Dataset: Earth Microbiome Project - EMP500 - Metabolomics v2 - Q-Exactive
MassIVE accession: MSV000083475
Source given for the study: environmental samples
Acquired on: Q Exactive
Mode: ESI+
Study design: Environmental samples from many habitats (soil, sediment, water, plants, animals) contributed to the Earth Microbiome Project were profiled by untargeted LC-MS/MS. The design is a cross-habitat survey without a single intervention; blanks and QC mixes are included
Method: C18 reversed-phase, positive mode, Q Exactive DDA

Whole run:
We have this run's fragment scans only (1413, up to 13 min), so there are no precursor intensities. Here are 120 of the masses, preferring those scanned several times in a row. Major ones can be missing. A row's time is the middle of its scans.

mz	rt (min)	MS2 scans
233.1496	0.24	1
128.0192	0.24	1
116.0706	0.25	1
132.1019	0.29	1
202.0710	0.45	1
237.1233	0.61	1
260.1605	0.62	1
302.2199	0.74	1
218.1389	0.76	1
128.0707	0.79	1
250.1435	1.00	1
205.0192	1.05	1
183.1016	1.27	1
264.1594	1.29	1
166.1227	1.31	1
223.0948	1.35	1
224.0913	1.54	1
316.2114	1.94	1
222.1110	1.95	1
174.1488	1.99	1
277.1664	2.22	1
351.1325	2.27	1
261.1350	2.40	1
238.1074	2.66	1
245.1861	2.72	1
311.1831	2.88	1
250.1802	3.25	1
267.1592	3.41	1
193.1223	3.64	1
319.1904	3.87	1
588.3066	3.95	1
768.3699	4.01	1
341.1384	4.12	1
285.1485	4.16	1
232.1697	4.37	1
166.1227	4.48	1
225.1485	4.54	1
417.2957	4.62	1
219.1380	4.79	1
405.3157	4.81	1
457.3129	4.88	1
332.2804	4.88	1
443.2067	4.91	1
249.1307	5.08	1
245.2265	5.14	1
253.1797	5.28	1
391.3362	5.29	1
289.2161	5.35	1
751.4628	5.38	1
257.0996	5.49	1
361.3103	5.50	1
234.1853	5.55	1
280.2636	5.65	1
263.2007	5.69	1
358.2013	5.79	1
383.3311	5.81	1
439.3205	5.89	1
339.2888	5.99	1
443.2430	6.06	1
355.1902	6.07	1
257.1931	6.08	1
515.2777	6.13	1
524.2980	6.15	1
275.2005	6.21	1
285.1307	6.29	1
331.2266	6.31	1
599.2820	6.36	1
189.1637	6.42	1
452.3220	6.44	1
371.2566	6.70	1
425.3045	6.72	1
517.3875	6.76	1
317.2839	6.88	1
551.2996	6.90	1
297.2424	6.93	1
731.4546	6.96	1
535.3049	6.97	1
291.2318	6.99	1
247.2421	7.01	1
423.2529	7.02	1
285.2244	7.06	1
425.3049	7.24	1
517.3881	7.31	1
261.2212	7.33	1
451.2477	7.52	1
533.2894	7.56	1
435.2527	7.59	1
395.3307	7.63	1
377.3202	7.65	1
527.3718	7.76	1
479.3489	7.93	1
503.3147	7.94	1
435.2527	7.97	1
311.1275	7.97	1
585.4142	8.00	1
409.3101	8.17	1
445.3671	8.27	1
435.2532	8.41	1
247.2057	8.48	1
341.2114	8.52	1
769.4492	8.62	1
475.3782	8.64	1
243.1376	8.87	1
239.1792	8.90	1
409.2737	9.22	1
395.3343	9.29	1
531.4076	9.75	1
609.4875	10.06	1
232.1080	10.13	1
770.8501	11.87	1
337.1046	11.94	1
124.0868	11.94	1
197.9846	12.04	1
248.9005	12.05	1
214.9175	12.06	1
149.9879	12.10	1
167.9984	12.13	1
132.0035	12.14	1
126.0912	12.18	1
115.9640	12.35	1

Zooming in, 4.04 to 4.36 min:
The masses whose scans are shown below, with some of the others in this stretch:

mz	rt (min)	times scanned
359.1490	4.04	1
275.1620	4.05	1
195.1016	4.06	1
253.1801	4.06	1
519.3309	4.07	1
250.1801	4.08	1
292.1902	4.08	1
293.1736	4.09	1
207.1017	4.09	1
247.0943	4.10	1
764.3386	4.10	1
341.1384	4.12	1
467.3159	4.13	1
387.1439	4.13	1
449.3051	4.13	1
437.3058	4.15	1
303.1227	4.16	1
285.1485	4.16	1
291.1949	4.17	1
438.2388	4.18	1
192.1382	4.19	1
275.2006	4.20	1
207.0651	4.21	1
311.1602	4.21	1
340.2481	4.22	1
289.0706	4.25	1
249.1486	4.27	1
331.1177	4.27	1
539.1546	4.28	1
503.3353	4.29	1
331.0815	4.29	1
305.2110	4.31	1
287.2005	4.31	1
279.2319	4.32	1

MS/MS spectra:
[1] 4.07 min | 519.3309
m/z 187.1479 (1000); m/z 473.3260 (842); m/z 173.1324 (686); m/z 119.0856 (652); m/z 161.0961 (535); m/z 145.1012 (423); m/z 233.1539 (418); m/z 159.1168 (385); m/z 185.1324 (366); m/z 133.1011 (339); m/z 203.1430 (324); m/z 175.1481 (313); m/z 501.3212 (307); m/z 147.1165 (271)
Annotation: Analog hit: Arjungenin | CC1(C)CCC2(C(=O)O)CCC3(C)C(=CCC4C5(C)CC(O)C(O)C(C)(CO)C5CCC43C)C2C1O | [M+H-H2O]+ | delta +31.9898 | +O2. (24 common, 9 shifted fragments) Ion formula C30H47O7+. The scaffold is a hypothesis.
Fragment ions:
501.3212 C30H45O6+
473.3260 C29H45O5+
233.1539 C15H21O2+
187.1479 C14H19+
185.1324 C14H17+
175.1481 C13H19+
173.1324 C13H17+
119.0856 C9H11+

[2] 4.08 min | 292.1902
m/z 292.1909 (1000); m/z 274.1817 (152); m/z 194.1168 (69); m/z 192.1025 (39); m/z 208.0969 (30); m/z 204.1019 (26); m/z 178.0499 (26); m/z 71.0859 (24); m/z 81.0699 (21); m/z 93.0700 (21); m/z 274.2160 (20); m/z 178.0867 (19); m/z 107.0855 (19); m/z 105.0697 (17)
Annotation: Best ion formula, uncertain: C17H26NO3+. (p = 0.84).
Fragment ions:
292.1909 C17H26NO3+ precursor
208.0969 C11H14NO3+
204.1019 C12H14NO2+
194.1168 C11H16NO2+
192.1025 C11H14NO2+
178.0867 C10H12NO2+
178.0499 C9H8NO3+
107.0855 C8H11+
105.0697 C8H9+
93.0700 C7H9+
81.0699 C6H9+
71.0859 C5H11+

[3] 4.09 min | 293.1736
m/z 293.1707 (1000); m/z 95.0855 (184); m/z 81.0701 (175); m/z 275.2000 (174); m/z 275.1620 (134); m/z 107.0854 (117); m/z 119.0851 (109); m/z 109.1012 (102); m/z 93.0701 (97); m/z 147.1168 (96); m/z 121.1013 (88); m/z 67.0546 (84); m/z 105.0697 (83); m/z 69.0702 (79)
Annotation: C15H26NaO4+; most likely C15H26O4 as [M+Na]+. No structure assigned. (p = 0.74).
Fragment ions:
293.1707 C15H26NaO4+ precursor
275.1620 C15H24NaO3+
119.0851 C9H11+
109.1012 C8H13+
107.0854 C8H11+
105.0697 C8H9+
95.0855 C7H11+
93.0701 C7H9+
81.0701 C6H9+
69.0702 C5H9+
67.0546 C5H7+

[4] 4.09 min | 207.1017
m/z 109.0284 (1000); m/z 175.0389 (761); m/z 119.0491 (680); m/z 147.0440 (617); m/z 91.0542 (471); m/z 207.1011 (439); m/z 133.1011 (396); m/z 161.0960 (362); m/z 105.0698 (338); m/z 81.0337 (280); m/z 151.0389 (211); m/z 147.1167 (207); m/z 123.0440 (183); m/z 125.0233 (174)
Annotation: Composition C12H15O3+; not identified further. (p = 0.99).
Fragment ions:
207.1011 C12H15O3+ precursor
161.0960 C11H13O+
151.0389 C8H7O3+
147.0440 C9H7O2+
125.0233 C6H5O3+
123.0440 C7H7O2+
119.0491 C8H7O+
109.0284 C6H5O2+
105.0698 C8H9+
91.0542 C7H7+
81.0337 C5H5O+

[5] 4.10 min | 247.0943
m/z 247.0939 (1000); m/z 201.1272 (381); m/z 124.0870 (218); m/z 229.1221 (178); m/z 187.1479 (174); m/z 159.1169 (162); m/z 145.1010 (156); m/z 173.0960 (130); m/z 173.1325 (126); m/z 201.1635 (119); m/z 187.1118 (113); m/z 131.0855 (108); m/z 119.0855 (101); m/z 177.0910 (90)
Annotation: C12H16NaO4+; most likely C12H16O4 as [M+Na]+. No structure assigned. (p = 0.84).
Fragment ions:
247.0939 C12H16NaO4+ precursor
177.0910 C11H13O2+
173.0960 C12H13O+
131.0855 C10H11+
119.0855 C9H11+

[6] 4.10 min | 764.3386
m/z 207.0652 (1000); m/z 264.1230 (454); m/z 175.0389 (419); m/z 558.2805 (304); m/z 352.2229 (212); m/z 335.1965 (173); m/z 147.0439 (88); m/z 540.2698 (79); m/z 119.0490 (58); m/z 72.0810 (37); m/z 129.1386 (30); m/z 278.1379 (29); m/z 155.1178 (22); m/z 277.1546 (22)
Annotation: C40H50N3O12+; most likely C40H49N3O12 as [M+H]+. No structure assigned. (p = 0.95). Likely class: Cinnamic acids and derivatives.
Possible structures for C40H49N3O12 [M+H]+ (probability):
0.19 COc1cc(C=CC(=O)NCCCCN(CCCNC(=O)C=Cc2cc(OC)c(O)c(OC)c2)C(=O)C=Cc2cc(OC)c(O)c(OC)c2)cc(OC)c1O (in silico)
0.81 none of these
Fragment ions:
558.2805 C29H40N3O8+
540.2698 C29H38N3O7+
352.2229 C18H30N3O4+
335.1965 C18H27N2O4+
264.1230 C14H18NO4+
207.0652 C11H11O4+
175.0389 C10H7O3+
147.0439 C9H7O2+
119.0490 C8H7O+

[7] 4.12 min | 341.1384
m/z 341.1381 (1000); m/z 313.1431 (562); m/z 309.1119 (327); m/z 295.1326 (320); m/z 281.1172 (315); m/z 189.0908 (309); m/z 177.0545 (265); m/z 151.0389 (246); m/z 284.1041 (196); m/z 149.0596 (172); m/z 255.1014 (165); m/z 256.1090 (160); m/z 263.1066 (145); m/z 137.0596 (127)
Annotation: Composition C20H21O5+; not identified further. (p = 1.00).
Fragment ions:
341.1381 C20H21O5+ precursor
313.1431 C19H21O4+
309.1119 C19H17O4+
295.1326 C19H19O3+
284.1041 C17H16O4+•
281.1172 C18H17O3+
263.1066 C18H15O2+
256.1090 C16H16O3+•
255.1014 C16H15O3+
189.0908 C12H13O2+
177.0545 C10H9O3+
151.0389 C8H7O3+
149.0596 C9H9O2+
137.0596 C8H9O2+

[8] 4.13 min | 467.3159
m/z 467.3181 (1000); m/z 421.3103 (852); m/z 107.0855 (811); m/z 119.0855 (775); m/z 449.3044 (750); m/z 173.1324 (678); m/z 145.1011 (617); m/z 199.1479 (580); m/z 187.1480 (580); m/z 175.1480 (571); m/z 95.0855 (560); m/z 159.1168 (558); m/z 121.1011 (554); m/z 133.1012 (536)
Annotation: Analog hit: Asiatic Acid | CC1CCC2(C(=O)O)CCC3(C)C(=CCC4C5(C)CC(O)C(O)C(C)(CO)C5CCC43C)C2C1C | [M+H-H2O]+ | delta -4.0313 | -H4. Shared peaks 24, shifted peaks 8. That gives C30H43O4+. The scaffold is a hypothesis.
Fragment ions:
467.3181 C30H43O4+ precursor
449.3044 C30H41O3+
421.3103 C29H41O2+
199.1479 C15H19+
187.1480 C14H19+
175.1480 C13H19+
173.1324 C13H17+
119.0855 C9H11+
107.0855 C8H11+
95.0855 C7H11+

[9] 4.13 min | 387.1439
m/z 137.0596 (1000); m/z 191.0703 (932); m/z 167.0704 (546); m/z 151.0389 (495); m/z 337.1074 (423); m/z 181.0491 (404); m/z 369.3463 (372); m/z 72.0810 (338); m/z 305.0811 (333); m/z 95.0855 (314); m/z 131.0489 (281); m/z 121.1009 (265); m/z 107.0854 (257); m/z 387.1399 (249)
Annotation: C21H23O7+; most likely C21H22O7 as [M+H]+. No structure assigned. (p = 0.75).
Fragment ions:
387.1399 C21H23O7+ precursor
337.1074 C20H17O5+
305.0811 C19H13O4+
191.0703 C11H11O3+
181.0491 C9H9O4+
167.0704 C9H11O3+
151.0389 C8H7O3+
137.0596 C8H9O2+
131.0489 C9H7O+
107.0854 C8H11+
95.0855 C7H11+

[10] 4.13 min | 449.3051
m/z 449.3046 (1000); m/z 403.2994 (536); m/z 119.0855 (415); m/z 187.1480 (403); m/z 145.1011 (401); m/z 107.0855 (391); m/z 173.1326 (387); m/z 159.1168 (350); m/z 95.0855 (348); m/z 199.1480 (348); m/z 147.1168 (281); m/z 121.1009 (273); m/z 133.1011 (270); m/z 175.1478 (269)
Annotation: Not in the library, but it fragments like Dysolenticin B (CC(C)=CC1C=C(C2CCC3(C)C4=CCC5C(C)(C)C(=O)CCC5(C)C4CCC23C)C(=O)O1) offset by -2.0157 = -H2. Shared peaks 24, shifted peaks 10. That gives C30H40O3 ([M+H]+). The link is tentative.
Fragment ions:
449.3046 C30H41O3+ precursor
403.2994 C29H39O+
199.1480 C15H19+
187.1480 C14H19+
175.1478 C13H19+
173.1326 C13H17+
119.0855 C9H11+
107.0855 C8H11+

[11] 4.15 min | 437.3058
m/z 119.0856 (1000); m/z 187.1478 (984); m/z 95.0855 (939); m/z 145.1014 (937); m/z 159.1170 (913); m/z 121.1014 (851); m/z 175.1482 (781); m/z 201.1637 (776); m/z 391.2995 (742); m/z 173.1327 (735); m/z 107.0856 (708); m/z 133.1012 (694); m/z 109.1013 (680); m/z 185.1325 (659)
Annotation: Composition C29H41O3+; not identified further. (p = 1.00).
Fragment ions:
391.2995 C28H39O+
201.1637 C15H21+
187.1478 C14H19+
185.1325 C14H17+
175.1482 C13H19+
173.1327 C13H17+
119.0856 C9H11+
109.1013 C8H13+
107.0856 C8H11+
95.0855 C7H11+

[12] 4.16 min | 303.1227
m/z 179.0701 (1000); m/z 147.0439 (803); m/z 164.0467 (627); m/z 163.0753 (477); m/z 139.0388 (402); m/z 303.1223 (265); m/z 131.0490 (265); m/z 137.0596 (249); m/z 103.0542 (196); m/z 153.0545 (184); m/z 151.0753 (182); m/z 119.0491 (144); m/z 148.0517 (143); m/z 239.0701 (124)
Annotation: C17H19O5+; most likely C17H18O5 as [M+H]+. No structure assigned. (p = 0.82).
Possible structures for C17H18O5 [M+H]+ (probability):
0.30 COc1cc(C2Oc3cc(OC)c(O)cc3C2C)ccc1O
0.19 Melanoxin, (-)-, COc1ccc(C2Oc3cc(OC)c(O)cc3C2C)cc1O
0.51 none of these
Fragment ions:
303.1223 C17H19O5+ precursor
239.0701 C15H11O3+
179.0701 C10H11O3+
164.0467 C9H8O3+•
163.0753 C10H11O2+
153.0545 C8H9O3+
151.0753 C9H11O2+
148.0517 C9H8O2+•
147.0439 C9H7O2+
139.0388 C7H7O3+
137.0596 C8H9O2+
131.0490 C9H7O+
119.0491 C8H7O+
103.0542 C8H7+

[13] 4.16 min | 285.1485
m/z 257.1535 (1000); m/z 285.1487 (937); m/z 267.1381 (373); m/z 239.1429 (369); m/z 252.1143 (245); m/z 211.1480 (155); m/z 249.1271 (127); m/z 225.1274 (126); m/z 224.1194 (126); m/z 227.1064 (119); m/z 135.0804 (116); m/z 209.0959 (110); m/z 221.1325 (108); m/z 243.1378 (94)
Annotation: Composition C18H21O3+; not identified further. (p = 1.00).
Fragment ions:
285.1487 C18H21O3+ precursor
267.1381 C18H19O2+
257.1535 C17H21O2+
252.1143 C17H16O2+•
249.1271 C18H17O+
243.1378 C16H19O2+
239.1429 C17H19O+
227.1064 C15H15O2+
225.1274 C16H17O+
224.1194 C16H16O+•
221.1325 C17H17+
211.1480 C16H19+
209.0959 C15H13O+
135.0804 C9H11O+

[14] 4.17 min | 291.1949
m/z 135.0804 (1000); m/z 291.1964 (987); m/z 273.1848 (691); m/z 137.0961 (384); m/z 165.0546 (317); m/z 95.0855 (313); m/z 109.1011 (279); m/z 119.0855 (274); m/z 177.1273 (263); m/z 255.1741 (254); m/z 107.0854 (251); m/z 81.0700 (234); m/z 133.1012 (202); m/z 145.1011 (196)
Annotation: Composition C18H27O3+; not identified further. (p = 0.98).
Fragment ions:
291.1964 C18H27O3+ precursor
273.1848 C18H25O2+
255.1741 C18H23O+
177.1273 C12H17O+
165.0546 C9H9O3+
137.0961 C9H13O+
135.0804 C9H11O+
119.0855 C9H11+
109.1011 C8H13+
107.0854 C8H11+
95.0855 C7H11+
81.0700 C6H9+

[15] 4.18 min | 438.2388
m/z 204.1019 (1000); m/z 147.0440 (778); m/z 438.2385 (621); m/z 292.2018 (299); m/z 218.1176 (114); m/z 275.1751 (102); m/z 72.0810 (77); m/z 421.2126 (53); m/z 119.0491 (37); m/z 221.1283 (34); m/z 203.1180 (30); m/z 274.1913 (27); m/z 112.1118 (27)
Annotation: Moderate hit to Dicoumaroyl Spermidine, C(=Cc1ccc(O)cc1)C(=O)NCCCCNCCCNC(=O)C=Cc1ccc(O)cc1; C25H31N3O4 as [M+H]+. The formula is firmer than the structure.
Fragment ions:
438.2385 C25H32N3O4+ precursor
421.2126 C25H29N2O4+
292.2018 C16H26N3O2+
275.1751 C16H23N2O2+
274.1913 C16H24N3O+
221.1283 C12H17N2O2+
204.1019 C12H14NO2+
203.1180 C12H15N2O+
147.0440 C9H7O2+
119.0491 C8H7O+
72.0810 C4H10N+

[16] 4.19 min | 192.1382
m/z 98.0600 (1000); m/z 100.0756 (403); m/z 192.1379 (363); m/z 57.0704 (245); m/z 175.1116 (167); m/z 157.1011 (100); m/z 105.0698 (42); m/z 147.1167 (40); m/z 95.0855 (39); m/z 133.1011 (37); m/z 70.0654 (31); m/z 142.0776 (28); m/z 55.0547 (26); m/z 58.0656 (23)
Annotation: C12H18NO+; most likely C12H17NO as [M+H]+. No structure assigned. (p = 0.89).
Fragment ions:
192.1379 C12H18NO+ precursor
175.1116 C12H15O+
157.1011 C12H13+
105.0698 C8H9+
100.0756 C5H10NO+
98.0600 C5H8NO+
57.0704 C4H9+

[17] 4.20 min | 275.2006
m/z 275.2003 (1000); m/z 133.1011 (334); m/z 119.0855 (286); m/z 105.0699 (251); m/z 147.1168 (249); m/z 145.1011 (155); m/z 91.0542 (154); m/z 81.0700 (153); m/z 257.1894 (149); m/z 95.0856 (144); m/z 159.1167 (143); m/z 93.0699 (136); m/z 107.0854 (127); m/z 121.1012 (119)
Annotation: Composition C18H27O2+; not identified further. (p = 1.00).
Fragment ions:
275.2003 C18H27O2+ precursor
257.1894 C18H25O+
119.0855 C9H11+
107.0854 C8H11+
105.0699 C8H9+
95.0856 C7H11+
93.0699 C7H9+
91.0542 C7H7+
81.0700 C6H9+

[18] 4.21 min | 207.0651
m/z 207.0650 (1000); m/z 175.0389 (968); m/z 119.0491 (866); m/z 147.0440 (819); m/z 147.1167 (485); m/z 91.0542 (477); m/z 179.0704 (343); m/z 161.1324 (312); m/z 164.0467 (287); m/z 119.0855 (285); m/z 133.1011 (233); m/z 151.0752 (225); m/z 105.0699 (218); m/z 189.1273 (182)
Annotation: Composition C11H11O4+; not identified further. (p = 1.00).
Fragment ions:
207.0650 C11H11O4+ precursor
179.0704 C10H11O3+
175.0389 C10H7O3+
164.0467 C9H8O3+•
151.0752 C9H11O2+
147.0440 C9H7O2+
119.0855 C9H11+
119.0491 C8H7O+
105.0699 C8H9+
91.0542 C7H7+

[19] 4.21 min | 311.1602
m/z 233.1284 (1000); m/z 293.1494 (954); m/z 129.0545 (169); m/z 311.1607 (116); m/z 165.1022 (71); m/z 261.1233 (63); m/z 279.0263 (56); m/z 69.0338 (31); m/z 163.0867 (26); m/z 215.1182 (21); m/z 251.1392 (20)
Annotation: C15H23N2O5+; most likely C15H22N2O5 as [M+H]+. No structure assigned. (p = 0.98).
Fragment ions:
311.1607 C15H23N2O5+ precursor
293.1494 C15H21N2O4+
261.1233 C14H17N2O3+
233.1284 C13H17N2O2+
165.1022 C9H13N2O+
129.0545 C6H9O3+

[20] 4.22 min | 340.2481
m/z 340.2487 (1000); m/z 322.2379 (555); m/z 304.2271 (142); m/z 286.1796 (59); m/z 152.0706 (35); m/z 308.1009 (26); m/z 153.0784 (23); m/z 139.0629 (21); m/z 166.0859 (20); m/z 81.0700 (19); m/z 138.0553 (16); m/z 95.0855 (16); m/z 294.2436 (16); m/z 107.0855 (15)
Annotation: C19H34NO4+; most likely C19H33NO4 as [M+H]+. No structure assigned. (p = 0.83).
Fragment ions:
340.2487 C19H34NO4+ precursor
322.2379 C19H32NO3+
304.2271 C19H30NO2+
152.0706 C8H10NO2+

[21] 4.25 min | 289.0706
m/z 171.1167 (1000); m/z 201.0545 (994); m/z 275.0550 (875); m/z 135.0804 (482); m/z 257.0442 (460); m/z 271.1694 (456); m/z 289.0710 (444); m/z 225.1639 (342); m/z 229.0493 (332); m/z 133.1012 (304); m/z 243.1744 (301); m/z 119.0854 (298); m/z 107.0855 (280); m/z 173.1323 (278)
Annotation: Best ion formula, uncertain: C15H13O6+.

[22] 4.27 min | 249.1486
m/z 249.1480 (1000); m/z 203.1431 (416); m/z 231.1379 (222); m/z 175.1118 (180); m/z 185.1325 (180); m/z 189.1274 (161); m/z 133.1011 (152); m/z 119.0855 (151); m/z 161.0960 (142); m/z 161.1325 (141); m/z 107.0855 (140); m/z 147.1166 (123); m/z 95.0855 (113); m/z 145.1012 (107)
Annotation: Composition C15H21O3+; not identified further. (p = 1.00).
Fragment ions:
249.1480 C15H21O3+ precursor
231.1379 C15H19O2+
203.1431 C14H19O+
189.1274 C13H17O+
185.1325 C14H17+
175.1118 C12H15O+
161.1325 C12H17+
161.0960 C11H13O+
119.0855 C9H11+
107.0855 C8H11+
95.0855 C7H11+

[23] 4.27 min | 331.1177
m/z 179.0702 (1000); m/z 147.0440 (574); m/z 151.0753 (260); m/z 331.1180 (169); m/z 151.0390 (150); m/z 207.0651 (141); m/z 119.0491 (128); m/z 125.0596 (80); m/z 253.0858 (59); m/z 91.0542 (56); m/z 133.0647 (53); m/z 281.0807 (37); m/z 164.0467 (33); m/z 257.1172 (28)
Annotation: C18H19O6+; most likely C18H18O6 as [M+H]+. No structure assigned. (p = 0.98).
Fragment ions:
331.1180 C18H19O6+ precursor
253.0858 C16H13O3+
207.0651 C11H11O4+
179.0702 C10H11O3+
151.0753 C9H11O2+
151.0390 C8H7O3+
147.0440 C9H7O2+
133.0647 C9H9O+
125.0596 C7H9O2+
119.0491 C8H7O+
91.0542 C7H7+

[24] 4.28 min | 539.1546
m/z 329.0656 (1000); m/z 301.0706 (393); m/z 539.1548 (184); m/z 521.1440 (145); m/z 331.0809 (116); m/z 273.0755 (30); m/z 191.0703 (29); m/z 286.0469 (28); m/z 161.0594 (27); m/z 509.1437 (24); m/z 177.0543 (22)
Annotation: Composition C28H27O11+; not identified further. (p = 0.99).
Fragment ions:
539.1548 C28H27O11+ precursor
521.1440 C28H25O10+
331.0809 C17H15O7+
329.0656 C17H13O7+
301.0706 C16H13O6+

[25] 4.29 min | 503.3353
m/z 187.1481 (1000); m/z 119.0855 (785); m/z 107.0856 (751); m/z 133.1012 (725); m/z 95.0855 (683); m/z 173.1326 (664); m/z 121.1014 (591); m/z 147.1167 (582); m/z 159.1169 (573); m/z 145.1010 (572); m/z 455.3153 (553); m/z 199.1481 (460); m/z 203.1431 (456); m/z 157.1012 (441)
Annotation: C30H47O6+; most likely C30H46O6 as [M+H]+. No structure assigned. (p = 0.90).
Fragment ions:
455.3153 C29H43O4+
203.1431 C14H19O+
199.1481 C15H19+
187.1481 C14H19+
173.1326 C13H17+
157.1012 C12H13+
119.0855 C9H11+
107.0856 C8H11+
95.0855 C7H11+

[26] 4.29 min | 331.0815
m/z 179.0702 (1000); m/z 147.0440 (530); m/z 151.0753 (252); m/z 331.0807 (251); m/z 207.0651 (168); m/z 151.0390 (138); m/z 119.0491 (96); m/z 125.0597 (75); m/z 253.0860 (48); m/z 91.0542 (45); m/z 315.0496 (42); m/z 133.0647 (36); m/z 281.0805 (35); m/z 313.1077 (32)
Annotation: Best ion formula, uncertain: C17H15O7+. (p = 0.65).
Fragment ions:
331.0807 C17H15O7+ precursor
315.0496 C16H11O7+
253.0860 C16H13O3+
207.0651 C11H11O4+
179.0702 C10H11O3+
151.0753 C9H11O2+
151.0390 C8H7O3+
147.0440 C9H7O2+
125.0597 C7H9O2+
119.0491 C8H7O+
91.0542 C7H7+

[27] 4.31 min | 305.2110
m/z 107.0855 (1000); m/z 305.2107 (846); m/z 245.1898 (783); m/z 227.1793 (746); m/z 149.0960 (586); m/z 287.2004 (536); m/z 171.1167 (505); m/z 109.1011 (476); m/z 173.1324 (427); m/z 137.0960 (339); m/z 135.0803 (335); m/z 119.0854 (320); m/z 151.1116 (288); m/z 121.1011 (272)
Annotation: Composition C19H29O3+; not identified further. (p = 0.99).
Fragment ions:
305.2107 C19H29O3+ precursor
287.2004 C19H27O2+
245.1898 C17H25O+
227.1793 C17H23+
173.1324 C13H17+
171.1167 C13H15+
151.1116 C10H15O+
149.0960 C10H13O+
137.0960 C9H13O+
135.0803 C9H11O+
119.0854 C9H11+
109.1011 C8H13+
107.0855 C8H11+

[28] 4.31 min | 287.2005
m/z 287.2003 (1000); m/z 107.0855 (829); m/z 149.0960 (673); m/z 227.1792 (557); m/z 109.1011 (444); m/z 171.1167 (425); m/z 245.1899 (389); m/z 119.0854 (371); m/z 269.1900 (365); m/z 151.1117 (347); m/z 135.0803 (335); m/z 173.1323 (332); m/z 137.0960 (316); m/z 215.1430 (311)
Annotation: Composition C19H27O2+; not identified further. (p = 0.99).
Fragment ions:
287.2003 C19H27O2+ precursor
269.1900 C19H25O+
245.1899 C17H25O+
227.1792 C17H23+
215.1430 C15H19O+
173.1323 C13H17+
171.1167 C13H15+
151.1117 C10H15O+
149.0960 C10H13O+
137.0960 C9H13O+
135.0803 C9H11O+
119.0854 C9H11+
109.1011 C8H13+
107.0855 C8H11+

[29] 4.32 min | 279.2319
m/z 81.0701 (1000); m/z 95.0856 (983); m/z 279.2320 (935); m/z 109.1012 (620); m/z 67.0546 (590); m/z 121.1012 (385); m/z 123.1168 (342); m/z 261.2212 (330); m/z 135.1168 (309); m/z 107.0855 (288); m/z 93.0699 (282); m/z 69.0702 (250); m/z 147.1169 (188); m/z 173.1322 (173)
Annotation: Composition C18H31O2+; not identified further. (p = 1.00).
Fragment ions:
279.2320 C18H31O2+ precursor
261.2212 C18H29O+
123.1168 C9H15+
109.1012 C8H13+
107.0855 C8H11+
95.0856 C7H11+
93.0699 C7H9+
81.0701 C6H9+
69.0702 C5H9+
67.0546 C5H7+

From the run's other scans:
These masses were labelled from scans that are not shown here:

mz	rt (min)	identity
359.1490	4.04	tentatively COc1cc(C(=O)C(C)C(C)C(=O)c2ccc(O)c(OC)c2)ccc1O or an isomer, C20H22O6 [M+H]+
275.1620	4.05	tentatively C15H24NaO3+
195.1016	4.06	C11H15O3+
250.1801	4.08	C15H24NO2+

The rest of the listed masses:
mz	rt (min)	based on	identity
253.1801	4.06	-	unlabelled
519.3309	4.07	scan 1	C30H47O7+
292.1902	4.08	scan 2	tentatively C17H26NO3+
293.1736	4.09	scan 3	probably C15H26O4 [M+Na]+
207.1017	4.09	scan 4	C12H15O3+
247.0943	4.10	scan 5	probably C12H16O4 [M+Na]+
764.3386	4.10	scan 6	probably C40H49N3O12 [M+H]+
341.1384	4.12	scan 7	C20H21O5+
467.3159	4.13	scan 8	C30H43O4+
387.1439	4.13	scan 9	probably C21H22O7 [M+H]+
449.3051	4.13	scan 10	probably C30H40O3 [M+H]+
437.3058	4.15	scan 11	C29H41O3+
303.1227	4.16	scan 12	probably C17H18O5 [M+H]+
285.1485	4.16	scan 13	C18H21O3+
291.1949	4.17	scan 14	C18H27O3+
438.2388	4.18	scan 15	tentatively Dicoumaroyl Spermidine or an isomer, C25H31N3O4 [M+H]+
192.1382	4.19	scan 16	probably C12H17NO [M+H]+
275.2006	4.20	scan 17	C18H27O2+
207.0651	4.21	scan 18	C11H11O4+
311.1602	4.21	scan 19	probably C15H22N2O5 [M+H]+
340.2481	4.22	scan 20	probably C19H33NO4 [M+H]+
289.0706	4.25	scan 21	tentatively C15H13O6+
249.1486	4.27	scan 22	C15H21O3+
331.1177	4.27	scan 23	probably C18H18O6 [M+H]+
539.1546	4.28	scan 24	C28H27O11+
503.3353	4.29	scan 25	probably C30H46O6 [M+H]+
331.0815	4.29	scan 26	tentatively C17H15O7+
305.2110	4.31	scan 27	C19H29O3+
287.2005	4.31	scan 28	C19H27O2+
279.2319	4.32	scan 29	C18H31O2+